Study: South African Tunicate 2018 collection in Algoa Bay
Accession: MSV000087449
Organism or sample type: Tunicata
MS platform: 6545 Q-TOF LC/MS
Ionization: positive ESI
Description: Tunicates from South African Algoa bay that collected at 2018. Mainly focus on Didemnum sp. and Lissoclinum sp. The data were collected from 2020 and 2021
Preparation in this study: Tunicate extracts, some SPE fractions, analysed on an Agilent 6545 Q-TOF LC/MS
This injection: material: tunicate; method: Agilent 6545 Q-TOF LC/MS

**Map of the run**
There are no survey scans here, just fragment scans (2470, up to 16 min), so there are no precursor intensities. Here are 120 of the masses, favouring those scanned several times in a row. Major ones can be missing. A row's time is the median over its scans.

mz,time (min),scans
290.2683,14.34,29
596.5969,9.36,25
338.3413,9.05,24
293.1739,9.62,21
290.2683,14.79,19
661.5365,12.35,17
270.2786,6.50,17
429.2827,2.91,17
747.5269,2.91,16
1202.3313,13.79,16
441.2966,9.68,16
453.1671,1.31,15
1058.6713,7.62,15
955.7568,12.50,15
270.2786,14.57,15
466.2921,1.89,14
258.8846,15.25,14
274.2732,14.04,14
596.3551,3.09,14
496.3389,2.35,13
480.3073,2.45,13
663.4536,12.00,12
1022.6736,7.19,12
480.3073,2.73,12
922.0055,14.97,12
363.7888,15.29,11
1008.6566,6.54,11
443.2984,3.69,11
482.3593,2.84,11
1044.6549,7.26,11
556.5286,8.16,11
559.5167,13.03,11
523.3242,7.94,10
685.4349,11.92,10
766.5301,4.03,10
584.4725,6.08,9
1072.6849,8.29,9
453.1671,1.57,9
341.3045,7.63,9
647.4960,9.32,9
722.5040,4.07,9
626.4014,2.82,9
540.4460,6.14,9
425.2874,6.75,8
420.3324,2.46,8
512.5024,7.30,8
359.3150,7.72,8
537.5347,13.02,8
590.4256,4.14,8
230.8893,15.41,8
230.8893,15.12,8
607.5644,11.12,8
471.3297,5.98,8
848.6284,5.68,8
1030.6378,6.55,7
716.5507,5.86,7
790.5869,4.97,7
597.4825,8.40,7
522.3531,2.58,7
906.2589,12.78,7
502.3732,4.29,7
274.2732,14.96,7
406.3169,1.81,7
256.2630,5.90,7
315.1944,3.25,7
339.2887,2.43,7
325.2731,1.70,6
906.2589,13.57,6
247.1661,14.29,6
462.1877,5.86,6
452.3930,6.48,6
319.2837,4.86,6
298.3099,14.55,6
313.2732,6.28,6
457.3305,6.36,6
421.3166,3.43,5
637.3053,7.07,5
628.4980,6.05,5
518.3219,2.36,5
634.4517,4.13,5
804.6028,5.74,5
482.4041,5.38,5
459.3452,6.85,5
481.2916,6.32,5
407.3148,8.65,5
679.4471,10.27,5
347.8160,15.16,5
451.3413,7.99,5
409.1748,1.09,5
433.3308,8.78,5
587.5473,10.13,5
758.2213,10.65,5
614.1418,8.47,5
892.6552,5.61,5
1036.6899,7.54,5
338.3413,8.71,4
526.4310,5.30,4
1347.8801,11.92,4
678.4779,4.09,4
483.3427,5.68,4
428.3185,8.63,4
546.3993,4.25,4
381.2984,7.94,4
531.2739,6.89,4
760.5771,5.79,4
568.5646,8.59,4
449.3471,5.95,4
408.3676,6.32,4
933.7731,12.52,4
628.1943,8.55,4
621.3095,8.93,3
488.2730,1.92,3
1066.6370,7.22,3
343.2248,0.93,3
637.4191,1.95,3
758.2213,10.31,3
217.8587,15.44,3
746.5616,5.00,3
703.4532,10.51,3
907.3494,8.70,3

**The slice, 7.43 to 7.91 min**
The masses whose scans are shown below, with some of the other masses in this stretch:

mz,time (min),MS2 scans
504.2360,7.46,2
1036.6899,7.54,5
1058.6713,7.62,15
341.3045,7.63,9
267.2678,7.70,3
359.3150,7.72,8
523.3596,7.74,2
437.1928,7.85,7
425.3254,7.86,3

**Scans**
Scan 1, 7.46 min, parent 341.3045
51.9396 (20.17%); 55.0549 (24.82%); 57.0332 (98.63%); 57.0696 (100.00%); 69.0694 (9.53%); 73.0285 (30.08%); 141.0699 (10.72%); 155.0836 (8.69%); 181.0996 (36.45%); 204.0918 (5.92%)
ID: Fragments: 73.0285 C3H5O2+, 57.0696 C4H9+, 57.0332 C3H5O+, 55.0549 C4H7+. The ion is C21H41O3+.

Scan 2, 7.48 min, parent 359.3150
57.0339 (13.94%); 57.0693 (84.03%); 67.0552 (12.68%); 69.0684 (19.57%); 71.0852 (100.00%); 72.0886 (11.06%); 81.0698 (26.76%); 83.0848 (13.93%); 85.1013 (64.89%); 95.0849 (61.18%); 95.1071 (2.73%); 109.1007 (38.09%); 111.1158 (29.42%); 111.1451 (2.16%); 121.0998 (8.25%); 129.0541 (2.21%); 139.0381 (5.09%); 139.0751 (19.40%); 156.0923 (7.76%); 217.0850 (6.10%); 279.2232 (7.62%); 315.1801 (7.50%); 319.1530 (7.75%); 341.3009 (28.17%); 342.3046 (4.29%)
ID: Tentative: MG 18:0 (C21H42O4, [M+H]+).

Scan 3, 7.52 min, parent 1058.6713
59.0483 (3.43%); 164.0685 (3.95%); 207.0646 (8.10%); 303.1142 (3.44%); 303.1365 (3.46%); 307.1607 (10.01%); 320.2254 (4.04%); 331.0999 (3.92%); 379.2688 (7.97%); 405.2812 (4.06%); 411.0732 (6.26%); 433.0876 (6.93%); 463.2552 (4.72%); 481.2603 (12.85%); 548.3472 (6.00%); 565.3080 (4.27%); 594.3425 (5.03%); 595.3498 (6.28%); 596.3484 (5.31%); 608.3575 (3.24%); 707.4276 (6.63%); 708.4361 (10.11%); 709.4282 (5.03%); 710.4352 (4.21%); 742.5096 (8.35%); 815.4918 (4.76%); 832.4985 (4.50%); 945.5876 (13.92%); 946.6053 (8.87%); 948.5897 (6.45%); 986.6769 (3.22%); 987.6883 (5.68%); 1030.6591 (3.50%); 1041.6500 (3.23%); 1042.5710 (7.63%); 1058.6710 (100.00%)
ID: Fragment formulas: 1041.6500 C53H90N6NaO13+, 307.1607 C11H23N4O6+, 59.0483 C3H7O+. [M+Na]+ of C53H93N7O13; a weak lead is CC(C)CCCCCCCCCCC1OC(=O)C(CC(C)C)NC(=O)C(CC(C)C)NC(=O)C(CC(=O)O)NC(=O)C(C(C)C)NC(=O)C(CC(C)C)NC(=O)C(CC(C)C)NC(=O)C(CCC(=O)O)NC1=O or something close to it.

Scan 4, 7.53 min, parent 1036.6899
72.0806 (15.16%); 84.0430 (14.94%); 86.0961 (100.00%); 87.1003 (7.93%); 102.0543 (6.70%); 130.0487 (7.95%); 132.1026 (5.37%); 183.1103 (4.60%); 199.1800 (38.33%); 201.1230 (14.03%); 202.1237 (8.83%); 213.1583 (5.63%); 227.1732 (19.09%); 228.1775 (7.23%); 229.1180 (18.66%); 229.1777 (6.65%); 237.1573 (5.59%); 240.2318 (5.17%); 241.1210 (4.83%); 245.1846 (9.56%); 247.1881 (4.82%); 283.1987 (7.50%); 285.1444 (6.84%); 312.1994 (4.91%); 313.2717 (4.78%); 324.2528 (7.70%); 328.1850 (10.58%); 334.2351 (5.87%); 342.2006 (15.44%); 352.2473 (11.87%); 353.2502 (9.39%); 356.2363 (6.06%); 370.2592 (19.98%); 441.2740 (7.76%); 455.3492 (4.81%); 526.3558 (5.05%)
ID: Comes out with scan 3, and the two masses fit one molecule, C53H93N7O13, as [M+Na]+ there and [M+H]+ here. So this ion is probably C53H94N7O13+.

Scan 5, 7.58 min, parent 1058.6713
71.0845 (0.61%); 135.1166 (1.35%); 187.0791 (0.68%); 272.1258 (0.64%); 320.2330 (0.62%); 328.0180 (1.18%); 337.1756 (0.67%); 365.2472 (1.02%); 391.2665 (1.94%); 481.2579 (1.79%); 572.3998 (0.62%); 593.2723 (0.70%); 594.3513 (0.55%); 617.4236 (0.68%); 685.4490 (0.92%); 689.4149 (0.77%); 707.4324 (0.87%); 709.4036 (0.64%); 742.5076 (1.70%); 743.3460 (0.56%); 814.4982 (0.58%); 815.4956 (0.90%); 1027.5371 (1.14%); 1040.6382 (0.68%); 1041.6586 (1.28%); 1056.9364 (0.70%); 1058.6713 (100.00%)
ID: C53H93N7NaO13+; most likely C53H93N7O13 as [M+Na]+. No structure assigned. Class: Peptidomimetics.

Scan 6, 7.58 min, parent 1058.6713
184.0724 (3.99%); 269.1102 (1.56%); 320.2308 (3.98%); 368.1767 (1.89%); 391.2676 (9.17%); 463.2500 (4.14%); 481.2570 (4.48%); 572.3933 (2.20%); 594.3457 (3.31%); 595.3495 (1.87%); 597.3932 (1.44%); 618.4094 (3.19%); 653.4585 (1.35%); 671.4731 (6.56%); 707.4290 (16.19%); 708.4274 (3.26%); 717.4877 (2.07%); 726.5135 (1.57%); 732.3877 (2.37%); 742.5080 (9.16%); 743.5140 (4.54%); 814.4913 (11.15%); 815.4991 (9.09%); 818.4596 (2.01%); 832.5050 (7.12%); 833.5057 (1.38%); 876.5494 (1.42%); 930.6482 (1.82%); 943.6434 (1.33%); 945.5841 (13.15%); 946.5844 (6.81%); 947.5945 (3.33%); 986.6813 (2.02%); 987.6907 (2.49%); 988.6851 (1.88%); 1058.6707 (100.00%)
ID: Assigned ions: 818.4596 C38H65N7NaO11+, 732.3877 C33H55N7NaO10+. C53H93N7NaO13+; most likely C53H93N7O13 as [M+Na]+. No structure assigned. Class: Peptidomimetics.

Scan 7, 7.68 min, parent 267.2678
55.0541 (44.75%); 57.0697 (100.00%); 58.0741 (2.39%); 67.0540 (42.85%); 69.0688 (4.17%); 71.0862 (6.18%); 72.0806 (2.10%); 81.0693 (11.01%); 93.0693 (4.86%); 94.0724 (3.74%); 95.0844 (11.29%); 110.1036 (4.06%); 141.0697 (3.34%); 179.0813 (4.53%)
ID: The ion is C18H35O+.

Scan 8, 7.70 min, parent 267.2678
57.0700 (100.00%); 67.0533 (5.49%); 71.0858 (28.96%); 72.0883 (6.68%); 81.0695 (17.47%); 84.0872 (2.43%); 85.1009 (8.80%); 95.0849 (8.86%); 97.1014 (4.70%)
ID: The ion is C18H35O+.

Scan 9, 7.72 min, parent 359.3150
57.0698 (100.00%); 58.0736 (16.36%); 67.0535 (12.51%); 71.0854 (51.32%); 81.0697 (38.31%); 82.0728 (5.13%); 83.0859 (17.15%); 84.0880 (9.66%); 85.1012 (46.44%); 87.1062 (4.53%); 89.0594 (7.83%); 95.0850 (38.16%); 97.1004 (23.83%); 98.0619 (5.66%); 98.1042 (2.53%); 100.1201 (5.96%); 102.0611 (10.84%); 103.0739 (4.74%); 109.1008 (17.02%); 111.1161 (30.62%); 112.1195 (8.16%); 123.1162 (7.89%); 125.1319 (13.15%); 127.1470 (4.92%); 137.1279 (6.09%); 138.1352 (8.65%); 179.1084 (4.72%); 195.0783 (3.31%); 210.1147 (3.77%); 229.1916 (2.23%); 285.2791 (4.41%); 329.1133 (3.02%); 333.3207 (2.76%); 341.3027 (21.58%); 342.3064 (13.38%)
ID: Tentative: MG 18:0 (C21H42O4, [M+H]+). The spectrum gives chain length, not branching or attachment site.

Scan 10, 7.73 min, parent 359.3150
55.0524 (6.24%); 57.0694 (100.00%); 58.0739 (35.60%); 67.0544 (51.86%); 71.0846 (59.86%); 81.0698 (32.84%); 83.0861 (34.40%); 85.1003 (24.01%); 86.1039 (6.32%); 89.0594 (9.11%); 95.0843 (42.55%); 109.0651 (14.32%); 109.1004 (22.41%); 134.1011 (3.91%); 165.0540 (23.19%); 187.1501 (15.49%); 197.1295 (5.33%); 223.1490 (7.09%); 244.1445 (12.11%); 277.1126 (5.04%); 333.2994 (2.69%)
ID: Lipid MG 18:0 (C21H42O4, [M+H]+); chains and positions are not fixed.

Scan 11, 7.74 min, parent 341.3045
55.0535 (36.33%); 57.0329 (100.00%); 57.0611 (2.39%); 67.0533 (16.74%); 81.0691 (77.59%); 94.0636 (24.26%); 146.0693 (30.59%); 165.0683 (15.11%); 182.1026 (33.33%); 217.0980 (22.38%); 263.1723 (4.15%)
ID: Assigned ions: 81.0691 C6H9+, 67.0533 C5H7+, 57.0329 C3H5O+, 55.0535 C4H7+. The ion is C21H41O3+.
Structure candidates for C21H40O3 [M+H]+, most likely first: Glycidyl stearate, CCCCCCCCCCCCCCCCCC(=O)OCC1CO1 0.11; none of these 0.89

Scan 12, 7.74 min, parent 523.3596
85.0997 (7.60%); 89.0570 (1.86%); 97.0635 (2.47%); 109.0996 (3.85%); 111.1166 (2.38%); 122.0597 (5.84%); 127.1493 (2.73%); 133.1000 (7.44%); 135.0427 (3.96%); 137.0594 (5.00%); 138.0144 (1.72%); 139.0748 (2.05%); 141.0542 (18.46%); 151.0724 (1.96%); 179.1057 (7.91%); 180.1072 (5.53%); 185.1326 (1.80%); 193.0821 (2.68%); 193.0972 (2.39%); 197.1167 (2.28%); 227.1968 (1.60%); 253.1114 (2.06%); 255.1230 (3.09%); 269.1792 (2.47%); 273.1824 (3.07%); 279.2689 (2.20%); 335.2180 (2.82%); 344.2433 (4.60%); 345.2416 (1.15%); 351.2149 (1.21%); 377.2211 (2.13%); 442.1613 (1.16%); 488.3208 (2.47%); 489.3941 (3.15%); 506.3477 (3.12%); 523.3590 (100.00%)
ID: Precursor loses H2O + NH3 to 488.3208. Small ions: 111.1166 C8H15+.

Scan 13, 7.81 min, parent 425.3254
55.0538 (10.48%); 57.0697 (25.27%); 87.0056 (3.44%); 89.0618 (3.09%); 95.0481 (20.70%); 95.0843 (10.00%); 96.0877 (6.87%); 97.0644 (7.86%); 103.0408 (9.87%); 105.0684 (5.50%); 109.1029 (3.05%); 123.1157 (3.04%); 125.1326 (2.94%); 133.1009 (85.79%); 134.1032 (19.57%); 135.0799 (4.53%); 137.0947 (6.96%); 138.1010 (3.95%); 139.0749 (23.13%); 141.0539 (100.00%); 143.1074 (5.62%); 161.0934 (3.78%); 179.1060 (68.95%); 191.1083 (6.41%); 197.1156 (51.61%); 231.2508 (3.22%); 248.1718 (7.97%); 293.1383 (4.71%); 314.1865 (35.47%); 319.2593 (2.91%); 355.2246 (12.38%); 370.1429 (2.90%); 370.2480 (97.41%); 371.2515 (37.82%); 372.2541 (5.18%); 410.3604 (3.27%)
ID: Tentative composition C25H45O5+. A better scan would help confirm this.

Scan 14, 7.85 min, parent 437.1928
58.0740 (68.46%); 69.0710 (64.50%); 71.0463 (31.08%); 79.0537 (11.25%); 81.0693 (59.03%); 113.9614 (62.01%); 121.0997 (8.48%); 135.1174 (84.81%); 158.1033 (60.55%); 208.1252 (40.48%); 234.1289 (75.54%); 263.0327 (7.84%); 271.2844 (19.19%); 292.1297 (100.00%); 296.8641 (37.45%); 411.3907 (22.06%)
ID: The ion is C24H30NaO6+. A better scan would help confirm this.

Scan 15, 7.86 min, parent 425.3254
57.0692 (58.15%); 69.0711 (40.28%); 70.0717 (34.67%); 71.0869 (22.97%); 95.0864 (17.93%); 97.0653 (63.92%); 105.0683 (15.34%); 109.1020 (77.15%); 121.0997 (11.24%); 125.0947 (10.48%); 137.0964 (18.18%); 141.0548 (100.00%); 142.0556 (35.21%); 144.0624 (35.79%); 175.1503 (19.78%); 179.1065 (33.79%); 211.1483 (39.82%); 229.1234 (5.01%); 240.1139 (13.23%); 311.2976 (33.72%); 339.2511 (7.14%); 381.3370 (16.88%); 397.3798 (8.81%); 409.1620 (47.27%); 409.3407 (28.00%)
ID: Fragments: 141.0548 C7H9O3+, 109.1020 C8H13+. Tentative composition C25H45O5+.

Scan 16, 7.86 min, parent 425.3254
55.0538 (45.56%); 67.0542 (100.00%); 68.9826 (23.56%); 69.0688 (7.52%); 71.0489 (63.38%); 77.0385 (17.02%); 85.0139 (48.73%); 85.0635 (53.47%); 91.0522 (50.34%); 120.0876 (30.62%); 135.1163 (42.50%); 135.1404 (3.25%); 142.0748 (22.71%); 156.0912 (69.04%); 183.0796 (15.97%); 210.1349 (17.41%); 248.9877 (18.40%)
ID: Fragment formulas: 135.1163 C10H15+, 71.0489 C4H7O+, 67.0542 C5H7+, 55.0538 C4H7+. Tentative composition C25H45O5+.

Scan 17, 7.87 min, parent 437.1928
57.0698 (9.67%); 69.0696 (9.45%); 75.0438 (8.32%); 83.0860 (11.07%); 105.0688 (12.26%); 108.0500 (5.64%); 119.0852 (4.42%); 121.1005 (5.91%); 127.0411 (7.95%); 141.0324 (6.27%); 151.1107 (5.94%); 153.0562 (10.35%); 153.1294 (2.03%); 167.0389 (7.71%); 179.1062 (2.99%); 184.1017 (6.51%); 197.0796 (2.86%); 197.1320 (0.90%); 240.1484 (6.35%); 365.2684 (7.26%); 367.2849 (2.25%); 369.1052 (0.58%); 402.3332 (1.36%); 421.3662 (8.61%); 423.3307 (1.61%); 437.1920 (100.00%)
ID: Tentative composition C24H30NaO6+. A better scan would help confirm this.

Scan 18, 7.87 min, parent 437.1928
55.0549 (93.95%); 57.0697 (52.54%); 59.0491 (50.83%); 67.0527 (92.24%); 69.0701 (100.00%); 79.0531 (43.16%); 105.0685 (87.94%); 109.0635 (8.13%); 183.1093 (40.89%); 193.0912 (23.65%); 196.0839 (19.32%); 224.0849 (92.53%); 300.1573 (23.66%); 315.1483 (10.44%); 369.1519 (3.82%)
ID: [M+Na]+ of C24H30O6; best candidate, uncertain: Eplerenone, COC(=O)C1CC2=CC(=O)CCC2(C)C23OC2CC2(C)C(CCC24CCC(=O)O4)C13. A better scan would help confirm this.
Structure candidates for C24H30O6 [M+Na]+, most likely first: Eplerenone, COC(=O)C1CC2=CC(=O)CCC2(C)C23OC2CC2(C)C(CCC24CCC(=O)O4)C13 0.57; CC(=O)Oc1cccc2c(OC(C)C)c(OCC=C(C)CCC=C(C)C)c(=O)oc12 0.03; CC(=O)Oc1c(OCC=C(C)CCC=C(C)C)c2cccc(OC(C)C)c2oc1=O 0.03; CC(=O)Oc1cccc2c(OCC=C(C)CCC=C(C)C)c(OC(C)C)c(=O)oc12 0.03; none of these 0.34

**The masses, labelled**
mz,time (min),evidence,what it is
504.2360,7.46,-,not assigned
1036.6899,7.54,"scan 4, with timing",probably [M+H]+ of the molecule that gives 1058.6713 (C53H93N7O13)
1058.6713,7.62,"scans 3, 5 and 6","tentatively CC(C)CCCCCCCCCCC1OC(=O)C(CC(C)C)NC(=O)C(CC(C)C)NC(=O)C(CC(=O)O)NC(=O)C(C(C)C)NC(=O)C(CC(C)C)NC(=O)C(CC(C)C)NC(=O)C(CCC(=O)O)NC1=O or an isomer, C53H93N7O13 [M+Na]+"
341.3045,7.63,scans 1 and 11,C21H41O3+
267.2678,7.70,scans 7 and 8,C18H35O+
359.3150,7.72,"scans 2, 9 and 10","MG 18:0, C21H42O4 [M+H]+"
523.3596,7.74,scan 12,not assigned
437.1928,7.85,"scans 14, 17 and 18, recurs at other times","tentatively Eplerenone, C24H30O6 [M+Na]+ (perhaps background, or a peak's tail)"
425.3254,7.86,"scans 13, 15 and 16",tentatively C25H45O5+

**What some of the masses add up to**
- At 7.62 min, 2 masses probably come from one molecule, tentatively CC(C)CCCCCCCCCCC1OC(=O)C(CC(C)C)NC(=O)C(CC(C)C)NC(=O)C(CC(=O)O)NC(=O)C(C(C)C)NC(=O)C(CC(C)C)NC(=O)C(CC(C)C)NC(=O)C(CCC(=O)O)NC1=O or an isomer (C53H93N7O13): 1058.6713 [M+Na]+ and 1036.6899 [M+H]+.